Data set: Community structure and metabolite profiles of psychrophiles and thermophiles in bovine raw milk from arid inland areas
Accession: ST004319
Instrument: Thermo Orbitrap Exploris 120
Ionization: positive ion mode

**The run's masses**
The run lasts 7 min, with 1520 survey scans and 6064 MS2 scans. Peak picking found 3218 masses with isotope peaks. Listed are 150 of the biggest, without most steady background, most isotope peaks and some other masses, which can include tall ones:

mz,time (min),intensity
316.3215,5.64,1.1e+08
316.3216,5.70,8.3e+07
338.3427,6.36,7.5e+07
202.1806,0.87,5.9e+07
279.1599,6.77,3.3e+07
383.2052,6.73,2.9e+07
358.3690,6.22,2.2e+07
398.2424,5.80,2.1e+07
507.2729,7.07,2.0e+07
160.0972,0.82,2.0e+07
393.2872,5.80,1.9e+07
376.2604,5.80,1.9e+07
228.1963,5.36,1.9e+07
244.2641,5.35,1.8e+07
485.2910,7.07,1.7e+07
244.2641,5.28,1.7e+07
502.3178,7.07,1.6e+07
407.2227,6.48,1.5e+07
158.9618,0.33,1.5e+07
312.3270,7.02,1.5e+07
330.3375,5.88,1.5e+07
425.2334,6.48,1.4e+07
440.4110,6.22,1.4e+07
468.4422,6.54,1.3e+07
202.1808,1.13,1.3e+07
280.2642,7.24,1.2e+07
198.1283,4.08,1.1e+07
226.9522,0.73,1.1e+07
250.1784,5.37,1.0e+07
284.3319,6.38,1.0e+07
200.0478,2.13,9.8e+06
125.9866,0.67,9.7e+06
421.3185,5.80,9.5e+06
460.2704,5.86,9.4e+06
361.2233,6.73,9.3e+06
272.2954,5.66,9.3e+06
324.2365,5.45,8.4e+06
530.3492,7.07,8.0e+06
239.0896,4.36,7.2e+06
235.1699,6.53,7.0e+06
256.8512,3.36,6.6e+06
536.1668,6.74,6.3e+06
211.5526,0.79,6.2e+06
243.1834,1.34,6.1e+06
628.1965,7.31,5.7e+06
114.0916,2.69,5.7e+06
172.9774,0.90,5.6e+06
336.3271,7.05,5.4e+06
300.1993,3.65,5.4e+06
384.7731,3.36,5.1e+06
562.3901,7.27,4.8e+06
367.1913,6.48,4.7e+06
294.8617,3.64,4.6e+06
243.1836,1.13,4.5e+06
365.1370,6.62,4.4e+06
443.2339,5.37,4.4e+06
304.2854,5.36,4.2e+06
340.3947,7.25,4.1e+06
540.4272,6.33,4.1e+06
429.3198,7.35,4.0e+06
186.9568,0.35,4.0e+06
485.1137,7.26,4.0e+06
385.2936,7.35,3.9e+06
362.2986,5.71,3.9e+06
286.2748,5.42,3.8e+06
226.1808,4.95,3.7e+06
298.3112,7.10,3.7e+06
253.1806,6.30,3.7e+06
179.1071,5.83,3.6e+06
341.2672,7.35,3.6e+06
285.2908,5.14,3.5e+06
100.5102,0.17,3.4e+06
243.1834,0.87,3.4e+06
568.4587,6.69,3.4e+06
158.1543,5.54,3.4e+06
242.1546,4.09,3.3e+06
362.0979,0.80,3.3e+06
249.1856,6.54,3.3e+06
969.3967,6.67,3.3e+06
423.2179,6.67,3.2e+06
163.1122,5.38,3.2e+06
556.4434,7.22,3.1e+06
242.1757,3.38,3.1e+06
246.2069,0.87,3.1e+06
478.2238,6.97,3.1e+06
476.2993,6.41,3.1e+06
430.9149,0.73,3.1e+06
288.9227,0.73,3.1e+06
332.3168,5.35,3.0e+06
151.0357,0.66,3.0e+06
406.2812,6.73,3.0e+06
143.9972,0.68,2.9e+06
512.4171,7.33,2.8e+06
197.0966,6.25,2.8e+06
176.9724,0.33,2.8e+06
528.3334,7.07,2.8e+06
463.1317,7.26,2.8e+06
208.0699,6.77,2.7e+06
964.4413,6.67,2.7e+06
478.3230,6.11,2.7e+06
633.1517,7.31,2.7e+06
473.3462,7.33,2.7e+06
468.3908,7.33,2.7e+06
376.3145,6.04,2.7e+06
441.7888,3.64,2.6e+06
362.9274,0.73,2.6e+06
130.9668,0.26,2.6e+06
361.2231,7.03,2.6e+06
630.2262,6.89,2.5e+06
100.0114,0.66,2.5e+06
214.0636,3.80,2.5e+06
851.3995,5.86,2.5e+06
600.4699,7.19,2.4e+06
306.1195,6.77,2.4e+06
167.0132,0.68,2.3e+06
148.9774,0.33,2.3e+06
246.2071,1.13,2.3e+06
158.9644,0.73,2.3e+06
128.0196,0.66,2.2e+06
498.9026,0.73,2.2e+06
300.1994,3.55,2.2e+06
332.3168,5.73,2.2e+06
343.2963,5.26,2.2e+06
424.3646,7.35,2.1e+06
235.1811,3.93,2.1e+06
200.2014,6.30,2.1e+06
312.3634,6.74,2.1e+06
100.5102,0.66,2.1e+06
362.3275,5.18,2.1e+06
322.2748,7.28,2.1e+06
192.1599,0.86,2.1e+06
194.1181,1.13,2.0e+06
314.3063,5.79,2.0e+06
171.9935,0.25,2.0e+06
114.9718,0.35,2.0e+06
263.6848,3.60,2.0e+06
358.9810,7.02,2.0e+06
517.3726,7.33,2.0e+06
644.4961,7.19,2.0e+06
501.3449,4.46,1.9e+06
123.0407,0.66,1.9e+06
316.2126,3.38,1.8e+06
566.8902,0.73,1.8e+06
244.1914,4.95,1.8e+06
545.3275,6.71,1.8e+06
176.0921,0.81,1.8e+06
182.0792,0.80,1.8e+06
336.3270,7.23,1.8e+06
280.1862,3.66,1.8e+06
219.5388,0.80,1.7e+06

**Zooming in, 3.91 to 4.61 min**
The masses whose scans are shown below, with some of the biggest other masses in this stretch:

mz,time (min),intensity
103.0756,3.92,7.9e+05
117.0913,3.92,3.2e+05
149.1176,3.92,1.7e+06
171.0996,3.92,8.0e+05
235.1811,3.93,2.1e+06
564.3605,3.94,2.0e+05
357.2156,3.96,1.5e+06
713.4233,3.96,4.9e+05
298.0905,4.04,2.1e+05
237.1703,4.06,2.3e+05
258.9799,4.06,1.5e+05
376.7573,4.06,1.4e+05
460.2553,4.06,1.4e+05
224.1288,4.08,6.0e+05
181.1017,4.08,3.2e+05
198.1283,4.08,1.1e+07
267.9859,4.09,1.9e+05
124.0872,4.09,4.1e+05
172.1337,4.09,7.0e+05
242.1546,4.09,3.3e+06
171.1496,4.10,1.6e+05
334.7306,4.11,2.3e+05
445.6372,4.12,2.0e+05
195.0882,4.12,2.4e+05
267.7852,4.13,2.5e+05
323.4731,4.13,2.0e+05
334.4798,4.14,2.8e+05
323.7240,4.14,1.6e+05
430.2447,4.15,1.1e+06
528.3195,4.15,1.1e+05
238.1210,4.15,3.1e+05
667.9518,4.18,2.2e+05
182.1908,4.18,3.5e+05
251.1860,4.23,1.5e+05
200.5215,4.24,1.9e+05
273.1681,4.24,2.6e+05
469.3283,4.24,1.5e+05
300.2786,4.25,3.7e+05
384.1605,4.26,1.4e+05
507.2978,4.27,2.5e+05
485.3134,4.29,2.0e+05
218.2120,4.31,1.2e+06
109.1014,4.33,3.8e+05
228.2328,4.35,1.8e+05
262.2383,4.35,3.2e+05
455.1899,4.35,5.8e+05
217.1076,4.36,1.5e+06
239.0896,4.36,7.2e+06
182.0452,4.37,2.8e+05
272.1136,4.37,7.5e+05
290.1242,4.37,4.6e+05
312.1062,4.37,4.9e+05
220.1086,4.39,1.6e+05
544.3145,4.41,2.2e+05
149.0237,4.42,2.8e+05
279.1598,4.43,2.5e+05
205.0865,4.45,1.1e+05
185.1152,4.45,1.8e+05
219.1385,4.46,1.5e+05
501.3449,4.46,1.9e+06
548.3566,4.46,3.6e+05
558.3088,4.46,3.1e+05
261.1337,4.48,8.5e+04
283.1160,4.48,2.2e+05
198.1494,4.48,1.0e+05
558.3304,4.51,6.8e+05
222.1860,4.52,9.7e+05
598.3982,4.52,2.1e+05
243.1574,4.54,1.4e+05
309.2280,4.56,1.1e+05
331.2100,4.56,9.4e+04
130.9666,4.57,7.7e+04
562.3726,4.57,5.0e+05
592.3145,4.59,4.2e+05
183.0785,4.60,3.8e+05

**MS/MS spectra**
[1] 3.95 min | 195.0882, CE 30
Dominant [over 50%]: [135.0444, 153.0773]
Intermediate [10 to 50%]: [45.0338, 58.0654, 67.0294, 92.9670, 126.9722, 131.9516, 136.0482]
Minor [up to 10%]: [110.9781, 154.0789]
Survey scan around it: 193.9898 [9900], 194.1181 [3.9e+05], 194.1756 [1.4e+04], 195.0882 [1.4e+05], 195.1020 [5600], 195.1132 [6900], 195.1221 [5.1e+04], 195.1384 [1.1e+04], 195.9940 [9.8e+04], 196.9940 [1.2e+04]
Ion formula C8H11N4O2+; adduct and structure open.
Peak formulas, by exact mass:
153.0773: C6H9N4O+
67.0294: C3H3N2+
58.0654: C3H8N+
45.0338: C2H5O+

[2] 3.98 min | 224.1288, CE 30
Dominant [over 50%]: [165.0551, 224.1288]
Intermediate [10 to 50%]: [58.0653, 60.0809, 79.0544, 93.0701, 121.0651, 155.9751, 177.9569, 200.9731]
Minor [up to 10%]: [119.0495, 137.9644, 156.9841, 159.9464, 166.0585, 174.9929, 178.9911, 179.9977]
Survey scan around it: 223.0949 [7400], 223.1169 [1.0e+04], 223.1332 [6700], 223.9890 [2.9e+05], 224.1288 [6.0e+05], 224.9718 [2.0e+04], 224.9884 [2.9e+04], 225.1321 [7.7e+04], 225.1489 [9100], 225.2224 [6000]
Ion formula C12H18NO3+; adduct and structure open.
Peak formulas, by exact mass:
224.1288: precursor
165.0551: C9H9O3+
121.0651: C8H9O+
93.0701: C7H9+
79.0544: C6H7+
60.0809: C3H10N+
58.0653: C3H8N+

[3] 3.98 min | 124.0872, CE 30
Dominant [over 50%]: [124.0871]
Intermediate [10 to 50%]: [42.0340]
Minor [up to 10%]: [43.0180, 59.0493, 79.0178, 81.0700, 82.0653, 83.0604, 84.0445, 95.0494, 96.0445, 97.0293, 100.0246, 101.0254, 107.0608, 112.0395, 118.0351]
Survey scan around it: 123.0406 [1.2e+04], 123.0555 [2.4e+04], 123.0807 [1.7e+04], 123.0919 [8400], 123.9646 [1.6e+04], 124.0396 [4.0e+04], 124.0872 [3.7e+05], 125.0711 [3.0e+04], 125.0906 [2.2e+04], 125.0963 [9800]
C6H10N3+; most likely C6H9N3 as [M+H]+. No structure assigned.
Chance of each structure for C6H9N3 [M+H]+:
2,4,6-trimethyl-1,3,5-triazine, Cc1nc(C)nc(C)n1 0.43
3,3'-Iminobispropanenitrile, N#CCCNCCC#N 0.10
2,5-dimethylpyrimidin-4-amine, Cc1ncc(C)c(N)n1 0.03
not listed 0.44
Peak formulas, by exact mass:
124.0871: precursor
83.0604: C4H7N2+
42.0340: C2H4N+

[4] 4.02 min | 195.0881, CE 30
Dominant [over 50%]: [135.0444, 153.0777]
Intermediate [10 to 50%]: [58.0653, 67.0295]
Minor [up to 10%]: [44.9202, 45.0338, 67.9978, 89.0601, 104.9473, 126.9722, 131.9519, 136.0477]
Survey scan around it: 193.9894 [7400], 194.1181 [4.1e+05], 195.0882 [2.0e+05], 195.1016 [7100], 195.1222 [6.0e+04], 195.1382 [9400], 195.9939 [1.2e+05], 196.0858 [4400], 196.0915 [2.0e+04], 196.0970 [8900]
Ion formula C8H11N4O2+; adduct and structure open.
Peak formulas, by exact mass:
153.0777: C6H9N4O+
67.0295: C3H3N2+
58.0653: C3H8N+
45.0338: C2H5O+

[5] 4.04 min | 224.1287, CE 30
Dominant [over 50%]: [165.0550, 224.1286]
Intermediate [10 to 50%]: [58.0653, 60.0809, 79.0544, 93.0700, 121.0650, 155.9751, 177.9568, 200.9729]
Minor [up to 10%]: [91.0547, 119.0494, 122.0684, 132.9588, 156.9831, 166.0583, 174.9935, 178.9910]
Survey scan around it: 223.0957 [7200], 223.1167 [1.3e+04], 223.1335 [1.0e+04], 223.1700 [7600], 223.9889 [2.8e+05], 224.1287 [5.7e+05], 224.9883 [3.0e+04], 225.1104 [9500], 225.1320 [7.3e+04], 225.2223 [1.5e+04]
Ion formula C12H18NO3+; adduct and structure open.
Peak formulas, by exact mass:
224.1286: precursor
165.0550: C9H9O3+
121.0650: C8H9O+
119.0494: C8H7O+
93.0700: C7H9+
79.0544: C6H7+
60.0809: C3H10N+
58.0653: C3H8N+

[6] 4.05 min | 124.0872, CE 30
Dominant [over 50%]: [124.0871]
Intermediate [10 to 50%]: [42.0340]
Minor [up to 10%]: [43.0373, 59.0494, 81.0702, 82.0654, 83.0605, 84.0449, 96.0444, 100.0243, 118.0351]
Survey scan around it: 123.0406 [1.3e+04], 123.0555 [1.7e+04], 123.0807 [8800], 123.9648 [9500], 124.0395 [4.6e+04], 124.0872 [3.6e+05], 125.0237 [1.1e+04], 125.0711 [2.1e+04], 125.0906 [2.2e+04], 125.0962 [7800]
C6H10N3+; most likely C6H9N3 as [M+H]+. No structure assigned.
Chance of each structure for C6H9N3 [M+H]+:
2,4,6-trimethyl-1,3,5-triazine, Cc1nc(C)nc(C)n1 0.43
3,3'-Iminobispropanenitrile, N#CCCNCCC#N 0.10
2,5-dimethylpyrimidin-4-amine, Cc1ncc(C)c(N)n1 0.03
not listed 0.44
Peak formulas, by exact mass:
124.0871: precursor
83.0605: C4H7N2+
42.0340: C2H4N+

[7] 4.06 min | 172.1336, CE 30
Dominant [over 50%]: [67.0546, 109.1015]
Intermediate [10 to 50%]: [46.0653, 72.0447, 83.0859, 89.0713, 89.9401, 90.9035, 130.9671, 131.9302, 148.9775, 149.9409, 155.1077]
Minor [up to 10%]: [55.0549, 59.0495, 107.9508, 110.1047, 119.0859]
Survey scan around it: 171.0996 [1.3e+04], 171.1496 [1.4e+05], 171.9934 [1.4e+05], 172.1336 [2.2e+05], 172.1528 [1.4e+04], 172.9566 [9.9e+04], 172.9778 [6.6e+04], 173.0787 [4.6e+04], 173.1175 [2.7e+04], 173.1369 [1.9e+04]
Ion formula C9H18NO2+; adduct and structure open.
Chance of each structure for C9H17NO2 [M+H]+:
gabapentin, NCC1(CC(=O)O)CCCCC1 0.15
not listed 0.85
Peak formulas, by exact mass:
155.1077: C9H15O2+
119.0859: C9H11+
109.1015: C8H13+
83.0859: C6H11+
72.0447: C3H6NO+
67.0546: C5H7+
59.0495: C3H7O+
55.0549: C4H7+
46.0653: C2H8N+

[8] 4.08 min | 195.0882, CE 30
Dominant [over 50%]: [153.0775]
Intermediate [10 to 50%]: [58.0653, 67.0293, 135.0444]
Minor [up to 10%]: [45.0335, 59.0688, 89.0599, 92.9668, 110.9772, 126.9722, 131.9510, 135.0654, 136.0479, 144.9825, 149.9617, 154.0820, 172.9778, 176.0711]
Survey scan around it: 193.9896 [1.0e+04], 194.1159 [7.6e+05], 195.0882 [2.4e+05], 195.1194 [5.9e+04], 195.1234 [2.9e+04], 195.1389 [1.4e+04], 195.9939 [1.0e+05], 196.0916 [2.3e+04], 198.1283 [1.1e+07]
Ion formula C8H11N4O2+; adduct and structure open.
Peak formulas, by exact mass:
153.0775: C6H9N4O+
67.0293: C3H3N2+
58.0653: C3H8N+
45.0335: C2H5O+

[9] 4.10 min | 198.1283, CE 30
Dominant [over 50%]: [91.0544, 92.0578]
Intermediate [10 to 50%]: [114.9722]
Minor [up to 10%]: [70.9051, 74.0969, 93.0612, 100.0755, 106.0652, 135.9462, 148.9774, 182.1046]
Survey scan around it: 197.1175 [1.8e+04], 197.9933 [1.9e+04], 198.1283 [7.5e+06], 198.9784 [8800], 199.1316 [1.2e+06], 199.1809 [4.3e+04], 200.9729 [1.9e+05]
Ion formula C14H16N+; adduct and structure open.
Peak formulas, by exact mass:
91.0544: C7H7+

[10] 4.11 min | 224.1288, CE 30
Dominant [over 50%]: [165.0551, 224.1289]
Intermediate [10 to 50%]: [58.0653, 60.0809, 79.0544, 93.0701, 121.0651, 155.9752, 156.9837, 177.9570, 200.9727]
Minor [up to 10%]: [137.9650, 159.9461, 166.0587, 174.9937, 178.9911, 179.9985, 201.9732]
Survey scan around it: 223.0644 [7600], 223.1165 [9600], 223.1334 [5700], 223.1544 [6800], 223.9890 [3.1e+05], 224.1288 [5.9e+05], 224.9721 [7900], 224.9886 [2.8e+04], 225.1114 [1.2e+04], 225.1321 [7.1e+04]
Ion formula C12H18NO3+; adduct and structure open.
Peak formulas, by exact mass:
224.1289: precursor
165.0551: C9H9O3+
121.0651: C8H9O+
93.0701: C7H9+
79.0544: C6H7+
60.0809: C3H10N+
58.0653: C3H8N+

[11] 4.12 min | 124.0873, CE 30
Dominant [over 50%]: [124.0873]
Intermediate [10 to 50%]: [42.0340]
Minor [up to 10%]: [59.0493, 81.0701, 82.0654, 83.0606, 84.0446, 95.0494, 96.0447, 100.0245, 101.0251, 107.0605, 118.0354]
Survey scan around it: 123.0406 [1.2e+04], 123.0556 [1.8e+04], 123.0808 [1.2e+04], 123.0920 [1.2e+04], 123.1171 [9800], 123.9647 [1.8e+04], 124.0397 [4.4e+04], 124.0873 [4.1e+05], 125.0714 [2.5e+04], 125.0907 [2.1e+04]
C6H10N3+; most likely C6H9N3 as [M+H]+. No structure assigned.
Chance of each structure for C6H9N3 [M+H]+:
2,4,6-trimethyl-1,3,5-triazine, Cc1nc(C)nc(C)n1 0.43
3,3'-Iminobispropanenitrile, N#CCCNCCC#N 0.10
2,5-dimethylpyrimidin-4-amine, Cc1ncc(C)c(N)n1 0.03
not listed 0.44
Peak formulas, by exact mass:
124.0873: precursor
83.0606: C4H7N2+
42.0340: C2H4N+

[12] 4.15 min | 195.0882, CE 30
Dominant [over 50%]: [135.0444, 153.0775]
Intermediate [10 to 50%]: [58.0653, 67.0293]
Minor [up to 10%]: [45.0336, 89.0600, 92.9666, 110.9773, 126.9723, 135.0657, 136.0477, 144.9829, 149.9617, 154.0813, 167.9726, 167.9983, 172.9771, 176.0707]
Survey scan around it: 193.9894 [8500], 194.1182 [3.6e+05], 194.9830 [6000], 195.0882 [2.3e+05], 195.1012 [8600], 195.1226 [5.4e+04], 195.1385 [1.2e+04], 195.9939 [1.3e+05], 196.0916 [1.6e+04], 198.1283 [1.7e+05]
Ion formula C8H11N4O2+; adduct and structure open.
Peak formulas, by exact mass:
153.0775: C6H9N4O+
67.0293: C3H3N2+
58.0653: C3H8N+
45.0336: C2H5O+

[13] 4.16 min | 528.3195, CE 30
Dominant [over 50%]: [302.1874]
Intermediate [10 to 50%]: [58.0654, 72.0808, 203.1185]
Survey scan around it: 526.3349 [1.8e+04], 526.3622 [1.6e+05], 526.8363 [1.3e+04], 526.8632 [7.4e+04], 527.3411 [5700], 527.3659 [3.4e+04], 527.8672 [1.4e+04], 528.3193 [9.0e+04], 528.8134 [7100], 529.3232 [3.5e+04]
Tentatively CNC(C)C(=O)NC(C(=O)N1CC2CCCN2CC1C(=O)NC1CCOc2ccccc21)C1CCOCC1 or a related isomer (C28H41N5O5, [M+H]+).
Peak formulas, by exact mass:
302.1874: C17H24N3O2+
203.1185: C12H15N2O+
72.0808: C4H10N+
58.0654: C3H8N+

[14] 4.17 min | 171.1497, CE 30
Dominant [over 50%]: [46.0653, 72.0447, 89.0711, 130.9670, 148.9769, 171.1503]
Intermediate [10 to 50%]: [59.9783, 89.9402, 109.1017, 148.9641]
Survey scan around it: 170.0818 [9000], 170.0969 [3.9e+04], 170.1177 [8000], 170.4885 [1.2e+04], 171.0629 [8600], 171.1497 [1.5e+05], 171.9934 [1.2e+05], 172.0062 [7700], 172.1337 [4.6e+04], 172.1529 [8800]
Ion formula C9H19N2O+; adduct and structure open.
Chance of each structure for C9H18N2O [M+H]+:
3-Cyclohexyl-1,1-dimethylurea, CN(C)C(=O)NC1CCCCC1 0.11
not listed 0.89
Peak formulas, by exact mass:
171.1503: precursor
109.1017: C8H13+
89.0711: C3H9N2O+
72.0447: C3H6NO+
46.0653: C2H8N+

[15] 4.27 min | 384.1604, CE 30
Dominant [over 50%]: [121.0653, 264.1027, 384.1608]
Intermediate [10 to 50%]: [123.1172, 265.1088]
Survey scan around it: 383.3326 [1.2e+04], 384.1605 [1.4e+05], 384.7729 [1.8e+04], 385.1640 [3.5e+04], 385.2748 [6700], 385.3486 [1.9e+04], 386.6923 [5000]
Ion formula probably C25H22NO3+.
Chance of each structure for C25H22NO3 [M]+:
Oc1ccc(CC[n+]2cc(-c3ccc(O)cc3)cc(-c3ccc(O)cc3)c2)cc1 0.20
not listed 0.80
Peak formulas, by exact mass:
384.1608: precursor
264.1027: C17H14NO2+
121.0653: C8H9O+

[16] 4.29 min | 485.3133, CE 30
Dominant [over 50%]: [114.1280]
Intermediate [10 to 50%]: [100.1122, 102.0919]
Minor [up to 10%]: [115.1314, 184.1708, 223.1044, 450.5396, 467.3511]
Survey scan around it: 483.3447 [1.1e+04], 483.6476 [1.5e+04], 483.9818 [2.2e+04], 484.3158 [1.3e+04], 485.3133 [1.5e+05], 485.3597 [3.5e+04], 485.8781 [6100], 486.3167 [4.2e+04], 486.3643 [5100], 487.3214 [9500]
Fragments with one fitting formula: 114.1280 C7H16N+, 102.0919 C5H12NO+, 100.1122 C6H14N+. Formula candidates: C27H41N4O4+, score 0.37. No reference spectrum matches.

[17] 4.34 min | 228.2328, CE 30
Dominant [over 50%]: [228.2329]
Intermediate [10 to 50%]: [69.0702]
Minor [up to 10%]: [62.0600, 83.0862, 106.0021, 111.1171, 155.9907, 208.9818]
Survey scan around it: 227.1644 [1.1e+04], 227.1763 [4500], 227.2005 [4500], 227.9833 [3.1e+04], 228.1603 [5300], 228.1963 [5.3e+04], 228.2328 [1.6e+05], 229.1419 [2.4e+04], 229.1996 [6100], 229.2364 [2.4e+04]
Ion formula C14H30NO+; adduct and structure open.
Peak formulas, by exact mass:
228.2329: precursor
111.1171: C8H15+
83.0862: C6H11+
69.0702: C5H9+
62.0600: C2H8NO+

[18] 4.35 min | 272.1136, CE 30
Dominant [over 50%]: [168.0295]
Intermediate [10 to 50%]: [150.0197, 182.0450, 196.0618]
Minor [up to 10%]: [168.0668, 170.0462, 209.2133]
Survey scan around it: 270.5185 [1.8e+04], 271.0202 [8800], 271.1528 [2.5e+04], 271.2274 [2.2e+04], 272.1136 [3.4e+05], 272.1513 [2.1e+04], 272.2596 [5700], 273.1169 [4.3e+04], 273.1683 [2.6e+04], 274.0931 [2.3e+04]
C12H18NO6+; most likely C12H17NO6 as [M+H]+. No structure assigned.
Peak formulas, by exact mass:
196.0618: C9H10NO4+
182.0450: C8H8NO4+
170.0462: C7H8NO4+
168.0668: C8H10NO3+
168.0295: C7H6NO4+

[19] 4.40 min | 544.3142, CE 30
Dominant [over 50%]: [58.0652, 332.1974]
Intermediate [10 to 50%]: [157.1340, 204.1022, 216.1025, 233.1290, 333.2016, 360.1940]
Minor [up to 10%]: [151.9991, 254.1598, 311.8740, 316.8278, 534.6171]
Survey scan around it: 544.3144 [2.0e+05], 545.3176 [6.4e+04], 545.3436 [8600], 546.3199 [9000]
C28H42N5O6+; most likely C28H41N5O6 as [M+H]+. No structure assigned. Likely class: Carboxylic acids and derivatives.
Chance of each structure for C28H41N5O6 [M+H]+:
CNC(C)C(=O)NC(C(=O)N1CCC2Oc3ccc(OC)c(c3)C=CNC(=O)C(C(C)C)NC(=O)C21)C(C)C 0.21
not listed 0.79
Peak formulas, by exact mass:
360.1940: C21H28O5+•
332.1974: C18H26N3O3+
254.1598: C10H24NO6+
233.1290: C13H17N2O2+
216.1025: C13H14NO2+
204.1022: C12H14NO2+
157.1340: C8H17N2O+
58.0652: C3H8N+

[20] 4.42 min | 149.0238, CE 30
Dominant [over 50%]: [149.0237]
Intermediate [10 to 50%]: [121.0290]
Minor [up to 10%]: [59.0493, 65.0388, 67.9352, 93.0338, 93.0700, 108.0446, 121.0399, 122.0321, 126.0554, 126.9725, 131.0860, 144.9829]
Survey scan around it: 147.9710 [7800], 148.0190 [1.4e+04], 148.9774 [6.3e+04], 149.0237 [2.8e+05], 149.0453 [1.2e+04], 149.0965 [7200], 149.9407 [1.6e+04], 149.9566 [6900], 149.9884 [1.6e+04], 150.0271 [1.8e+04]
Ion formula C8H5O3+; adduct and structure open. Possibly formed in the source.
Peak formulas, by exact mass:
149.0237: precursor
121.0290: C7H5O2+
93.0338: C6H5O+
65.0388: C5H5+

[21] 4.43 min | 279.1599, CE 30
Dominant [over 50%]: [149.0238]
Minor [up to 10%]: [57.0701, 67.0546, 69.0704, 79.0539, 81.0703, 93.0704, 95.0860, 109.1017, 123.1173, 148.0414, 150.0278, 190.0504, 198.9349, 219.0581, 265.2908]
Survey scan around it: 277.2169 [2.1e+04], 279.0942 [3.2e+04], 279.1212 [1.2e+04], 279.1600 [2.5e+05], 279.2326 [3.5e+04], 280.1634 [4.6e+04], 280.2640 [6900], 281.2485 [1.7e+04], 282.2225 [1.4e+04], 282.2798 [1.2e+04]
Formula C16H22O4, ion [M+H]+. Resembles Dibutyl phthalate (c1(C(=O)OCCCC)ccccc1C(=O)OCCCC) but not peak for peak; possibly an isomer. Ambiguous: Diisobutyl phthalate (CC(C)COC(=O)c1ccccc1C(=O)OCC(C)C) fits too.
Peak formulas, by exact mass:
149.0238: C8H5O3+
123.1173: C9H15+
109.1017: C8H13+
95.0860: C7H11+
81.0703: C6H9+
79.0539: C6H7+
69.0704: C5H9+
67.0546: C5H7+
57.0701: C4H9+

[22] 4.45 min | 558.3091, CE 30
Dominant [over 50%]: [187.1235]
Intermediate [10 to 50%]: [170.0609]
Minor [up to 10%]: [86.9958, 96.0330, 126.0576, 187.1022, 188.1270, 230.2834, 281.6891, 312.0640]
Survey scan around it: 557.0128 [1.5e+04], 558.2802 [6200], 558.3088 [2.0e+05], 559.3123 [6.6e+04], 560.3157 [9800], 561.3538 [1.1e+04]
C32H40N5O4+; most likely C32H39N5O4 as [M+H]+. No structure assigned. Likely class: Carboxylic acids and derivatives.
Peak formulas, by exact mass:
187.1235: C12H15N2+
170.0609: C11H8NO+

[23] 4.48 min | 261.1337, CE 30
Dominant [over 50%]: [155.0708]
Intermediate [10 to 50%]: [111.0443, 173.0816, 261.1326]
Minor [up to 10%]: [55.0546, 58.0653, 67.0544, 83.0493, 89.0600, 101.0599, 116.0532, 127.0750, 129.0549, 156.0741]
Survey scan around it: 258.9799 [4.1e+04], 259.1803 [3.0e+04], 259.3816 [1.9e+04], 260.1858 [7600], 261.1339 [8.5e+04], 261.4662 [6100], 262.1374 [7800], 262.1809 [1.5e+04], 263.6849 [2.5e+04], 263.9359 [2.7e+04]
Probably not a sample metabolite as such: magnesium adduct ion, MgC12H19N3O2+.

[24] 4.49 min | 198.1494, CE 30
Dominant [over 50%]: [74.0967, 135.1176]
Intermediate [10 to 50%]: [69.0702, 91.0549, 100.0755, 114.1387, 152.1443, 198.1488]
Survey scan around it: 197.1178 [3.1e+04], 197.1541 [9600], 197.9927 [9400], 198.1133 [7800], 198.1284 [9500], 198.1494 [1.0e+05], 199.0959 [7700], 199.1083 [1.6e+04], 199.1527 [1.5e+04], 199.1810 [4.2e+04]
Ion formula C11H20NO2+; adduct and structure open.
Peak formulas, by exact mass:
198.1488: precursor
152.1443: C10H18N+
135.1176: C10H15+
100.0755: C5H10NO+
91.0549: C7H7+
74.0967: C4H12N+
69.0702: C5H9+

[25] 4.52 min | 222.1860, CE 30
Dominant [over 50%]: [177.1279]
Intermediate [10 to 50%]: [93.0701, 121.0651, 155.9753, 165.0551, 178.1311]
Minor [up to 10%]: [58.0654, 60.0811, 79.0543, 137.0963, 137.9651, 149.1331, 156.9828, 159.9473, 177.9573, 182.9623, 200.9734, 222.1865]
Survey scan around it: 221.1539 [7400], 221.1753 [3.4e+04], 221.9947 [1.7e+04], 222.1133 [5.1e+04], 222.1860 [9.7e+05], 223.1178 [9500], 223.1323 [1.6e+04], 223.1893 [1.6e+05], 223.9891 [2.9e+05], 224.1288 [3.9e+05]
Ion formula C14H24NO+; adduct and structure open.
Peak formulas, by exact mass:
222.1865: precursor
177.1279: C12H17O+
121.0651: C8H9O+
93.0701: C7H9+
60.0811: C3H10N+
58.0654: C3H8N+

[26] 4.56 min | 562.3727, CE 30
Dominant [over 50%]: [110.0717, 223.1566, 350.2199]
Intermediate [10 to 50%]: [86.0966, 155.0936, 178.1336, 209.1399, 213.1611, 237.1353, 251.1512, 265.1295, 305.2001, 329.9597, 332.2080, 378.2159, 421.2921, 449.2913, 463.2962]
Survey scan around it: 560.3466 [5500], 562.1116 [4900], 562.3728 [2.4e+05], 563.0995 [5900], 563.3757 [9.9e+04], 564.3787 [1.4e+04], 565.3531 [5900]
C28H48N7O5+; most likely C28H47N7O5 as [M+H]+. No structure assigned. Likely class: Carboxylic acids and derivatives.
Peak formulas, by exact mass:
463.2962: C27H37N5O2+•
421.2921: C21H37N6O3+
378.2159: C20H30N2O5+•
350.2199: C17H28N5O3+
332.2080: C17H26N5O2+
305.2001: C18H27NO3+•
265.1295: C12H17N4O3+
251.1512: C12H19N4O2+
237.1353: C11H17N4O2+
223.1566: C11H19N4O+
213.1611: C11H21N2O2+
178.1336: C10H16N3+
155.0936: C6H11N4O+
110.0717: C5H8N3+
86.0966: C5H12N+

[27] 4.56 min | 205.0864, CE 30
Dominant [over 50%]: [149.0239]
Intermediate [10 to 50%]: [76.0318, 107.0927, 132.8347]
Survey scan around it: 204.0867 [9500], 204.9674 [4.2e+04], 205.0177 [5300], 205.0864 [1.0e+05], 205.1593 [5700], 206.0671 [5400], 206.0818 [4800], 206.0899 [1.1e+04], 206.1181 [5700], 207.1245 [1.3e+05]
Ion formula C12H13O3+; adduct and structure open.
Chance of each structure for C12H14O4 [M+H-H2O]+:
Monobutyl phthalate, CCCCOC(=O)c1ccccc1C(=O)O 0.12
not listed 0.88
Peak formulas, by exact mass:
149.0239: C8H5O3+
76.0318: C6H4+•

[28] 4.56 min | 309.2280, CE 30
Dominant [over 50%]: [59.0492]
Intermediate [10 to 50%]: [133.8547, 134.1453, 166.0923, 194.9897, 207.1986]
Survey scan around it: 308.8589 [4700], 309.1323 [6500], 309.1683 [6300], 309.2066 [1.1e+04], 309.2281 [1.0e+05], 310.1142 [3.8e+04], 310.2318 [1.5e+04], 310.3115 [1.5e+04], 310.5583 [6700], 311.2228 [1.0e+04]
Ion formula probably C15H33O6+.
Chance of each structure for C15H32O6 [M+H]+:
PPG (5), CC(O)COC(C)COC(C)COC(C)COC(C)CO 0.28
not listed 0.72
Peak formulas, by exact mass:
59.0492: C3H7O+

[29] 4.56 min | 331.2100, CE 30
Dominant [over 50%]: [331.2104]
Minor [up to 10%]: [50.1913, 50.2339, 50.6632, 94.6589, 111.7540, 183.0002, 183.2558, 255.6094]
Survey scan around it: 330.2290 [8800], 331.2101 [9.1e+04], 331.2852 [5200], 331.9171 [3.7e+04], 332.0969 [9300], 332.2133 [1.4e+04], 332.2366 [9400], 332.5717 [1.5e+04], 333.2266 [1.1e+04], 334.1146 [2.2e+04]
Ion formula C15H32NaO6+; adduct and structure open. Another ion of the same compound would help confirm this.

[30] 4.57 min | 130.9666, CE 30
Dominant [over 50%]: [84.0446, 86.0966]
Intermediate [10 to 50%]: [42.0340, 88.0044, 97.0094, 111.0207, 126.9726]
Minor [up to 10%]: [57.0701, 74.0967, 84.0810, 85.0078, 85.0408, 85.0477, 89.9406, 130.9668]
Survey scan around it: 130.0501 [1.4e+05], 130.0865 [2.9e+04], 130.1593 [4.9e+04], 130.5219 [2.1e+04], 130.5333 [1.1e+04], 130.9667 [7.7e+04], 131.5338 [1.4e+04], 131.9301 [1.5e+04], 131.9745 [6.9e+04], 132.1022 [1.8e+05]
No confident formula. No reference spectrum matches.

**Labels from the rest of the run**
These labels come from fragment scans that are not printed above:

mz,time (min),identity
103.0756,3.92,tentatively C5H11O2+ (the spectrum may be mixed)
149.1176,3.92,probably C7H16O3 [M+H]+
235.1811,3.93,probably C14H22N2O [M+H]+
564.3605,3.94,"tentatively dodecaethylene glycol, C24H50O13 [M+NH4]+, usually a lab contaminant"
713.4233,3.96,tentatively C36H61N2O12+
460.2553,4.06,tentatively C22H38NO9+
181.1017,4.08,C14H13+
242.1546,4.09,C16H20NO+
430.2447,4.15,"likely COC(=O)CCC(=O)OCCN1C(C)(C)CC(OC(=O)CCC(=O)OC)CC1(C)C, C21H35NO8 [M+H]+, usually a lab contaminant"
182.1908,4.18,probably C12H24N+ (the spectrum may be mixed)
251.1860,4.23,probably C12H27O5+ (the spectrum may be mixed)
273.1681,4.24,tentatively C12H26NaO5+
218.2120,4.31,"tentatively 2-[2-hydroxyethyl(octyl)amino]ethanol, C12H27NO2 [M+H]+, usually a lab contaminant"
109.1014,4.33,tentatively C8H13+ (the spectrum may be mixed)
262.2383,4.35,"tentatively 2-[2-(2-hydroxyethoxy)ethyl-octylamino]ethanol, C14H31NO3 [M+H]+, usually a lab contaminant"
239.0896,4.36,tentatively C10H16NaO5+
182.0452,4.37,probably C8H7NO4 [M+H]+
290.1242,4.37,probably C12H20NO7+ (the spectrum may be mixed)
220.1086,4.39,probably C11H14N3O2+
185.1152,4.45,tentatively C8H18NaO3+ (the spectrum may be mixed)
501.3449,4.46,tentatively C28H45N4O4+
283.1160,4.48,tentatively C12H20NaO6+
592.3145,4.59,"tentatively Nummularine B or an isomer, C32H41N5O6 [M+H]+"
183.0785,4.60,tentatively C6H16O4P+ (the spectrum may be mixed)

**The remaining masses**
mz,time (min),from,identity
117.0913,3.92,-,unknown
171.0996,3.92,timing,probably [M+Na]+ of the molecule that gives 149.1176 (C7H16O3)
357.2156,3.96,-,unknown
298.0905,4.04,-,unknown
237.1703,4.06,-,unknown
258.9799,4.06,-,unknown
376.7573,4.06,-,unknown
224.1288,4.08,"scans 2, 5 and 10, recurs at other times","C12H18NO3+ (perhaps background, or a peak's tail)"
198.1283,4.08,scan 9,C14H16N+
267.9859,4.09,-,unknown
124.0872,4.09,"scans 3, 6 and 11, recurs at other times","probably C6H9N3 [M+H]+ (perhaps background, or a peak's tail)"
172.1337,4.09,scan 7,C9H18NO2+
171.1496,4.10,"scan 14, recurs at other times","C9H19N2O+ (perhaps background, or a peak's tail)"
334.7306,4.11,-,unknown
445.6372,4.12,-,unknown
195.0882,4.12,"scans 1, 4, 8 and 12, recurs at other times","C8H11N4O2+ (perhaps background, or a peak's tail)"
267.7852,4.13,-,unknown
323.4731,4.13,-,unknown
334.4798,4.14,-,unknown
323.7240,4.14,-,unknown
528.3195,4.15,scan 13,"tentatively CNC(C)C(=O)NC(C(=O)N1CC2CCCN2CC1C(=O)NC1CCOc2ccccc21)C1CCOCC1 or an isomer, C28H41N5O5 [M+H]+"
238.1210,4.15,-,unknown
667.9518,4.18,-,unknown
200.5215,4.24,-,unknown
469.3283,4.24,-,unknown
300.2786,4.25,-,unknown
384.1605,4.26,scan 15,tentatively C25H22NO3+
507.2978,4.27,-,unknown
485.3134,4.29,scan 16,unknown
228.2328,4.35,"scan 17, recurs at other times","C14H30NO+ (perhaps background, or a peak's tail)"
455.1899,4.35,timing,probably [2M+Na]+ of the molecule that gives 239.0896 (tentatively C10H16O5)
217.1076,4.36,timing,probably [M+H]+ of the molecule that gives 239.0896 (tentatively C10H16O5)
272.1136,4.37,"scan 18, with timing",probably [M+H-H2O]+ of the molecule that gives 290.1242 (C12H19NO7)
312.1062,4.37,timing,probably [M+Na]+ of the molecule that gives 290.1242 (C12H19NO7)
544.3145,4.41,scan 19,probably C28H41N5O6 [M+H]+
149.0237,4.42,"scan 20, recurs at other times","C8H5O3+ (perhaps background, or a peak's tail)"
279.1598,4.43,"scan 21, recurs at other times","tentatively Dibutyl phthalate or an isomer, C16H22O4 [M+H]+, usually a lab contaminant (perhaps background, or a peak's tail)"
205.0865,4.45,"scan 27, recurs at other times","C12H13O3+ (perhaps background, or a peak's tail)"
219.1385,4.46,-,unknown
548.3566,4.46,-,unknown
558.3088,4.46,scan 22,probably C32H39N5O4 [M+H]+
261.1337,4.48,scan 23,probably a magnesium adduct ion
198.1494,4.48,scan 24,C11H20NO2+
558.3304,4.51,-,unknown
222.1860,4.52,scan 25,C14H24NO+
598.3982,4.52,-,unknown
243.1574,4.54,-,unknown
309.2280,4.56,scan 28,tentatively C15H33O6+
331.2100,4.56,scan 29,probably C15H32NaO6+
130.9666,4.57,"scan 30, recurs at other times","unknown (perhaps background, or a peak's tail)"
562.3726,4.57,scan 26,probably C28H47N7O5 [M+H]+

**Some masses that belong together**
- At 3.92 min, 2 masses probably come from one molecule, C7H16O3: 149.1176 [M+H]+ and 171.0996 [M+Na]+.
- At 4.36 min, 3 masses probably come from one molecule, C10H16O5: 239.0896 [M+Na]+, 217.1076 [M+H]+ and 455.1899 [2M+Na]+.
- At 4.37 min, 3 masses probably come from one molecule, C12H19NO7: 290.1242 [M+H]+, 312.1062 [M+Na]+ and 272.1136 [M+H-H2O]+.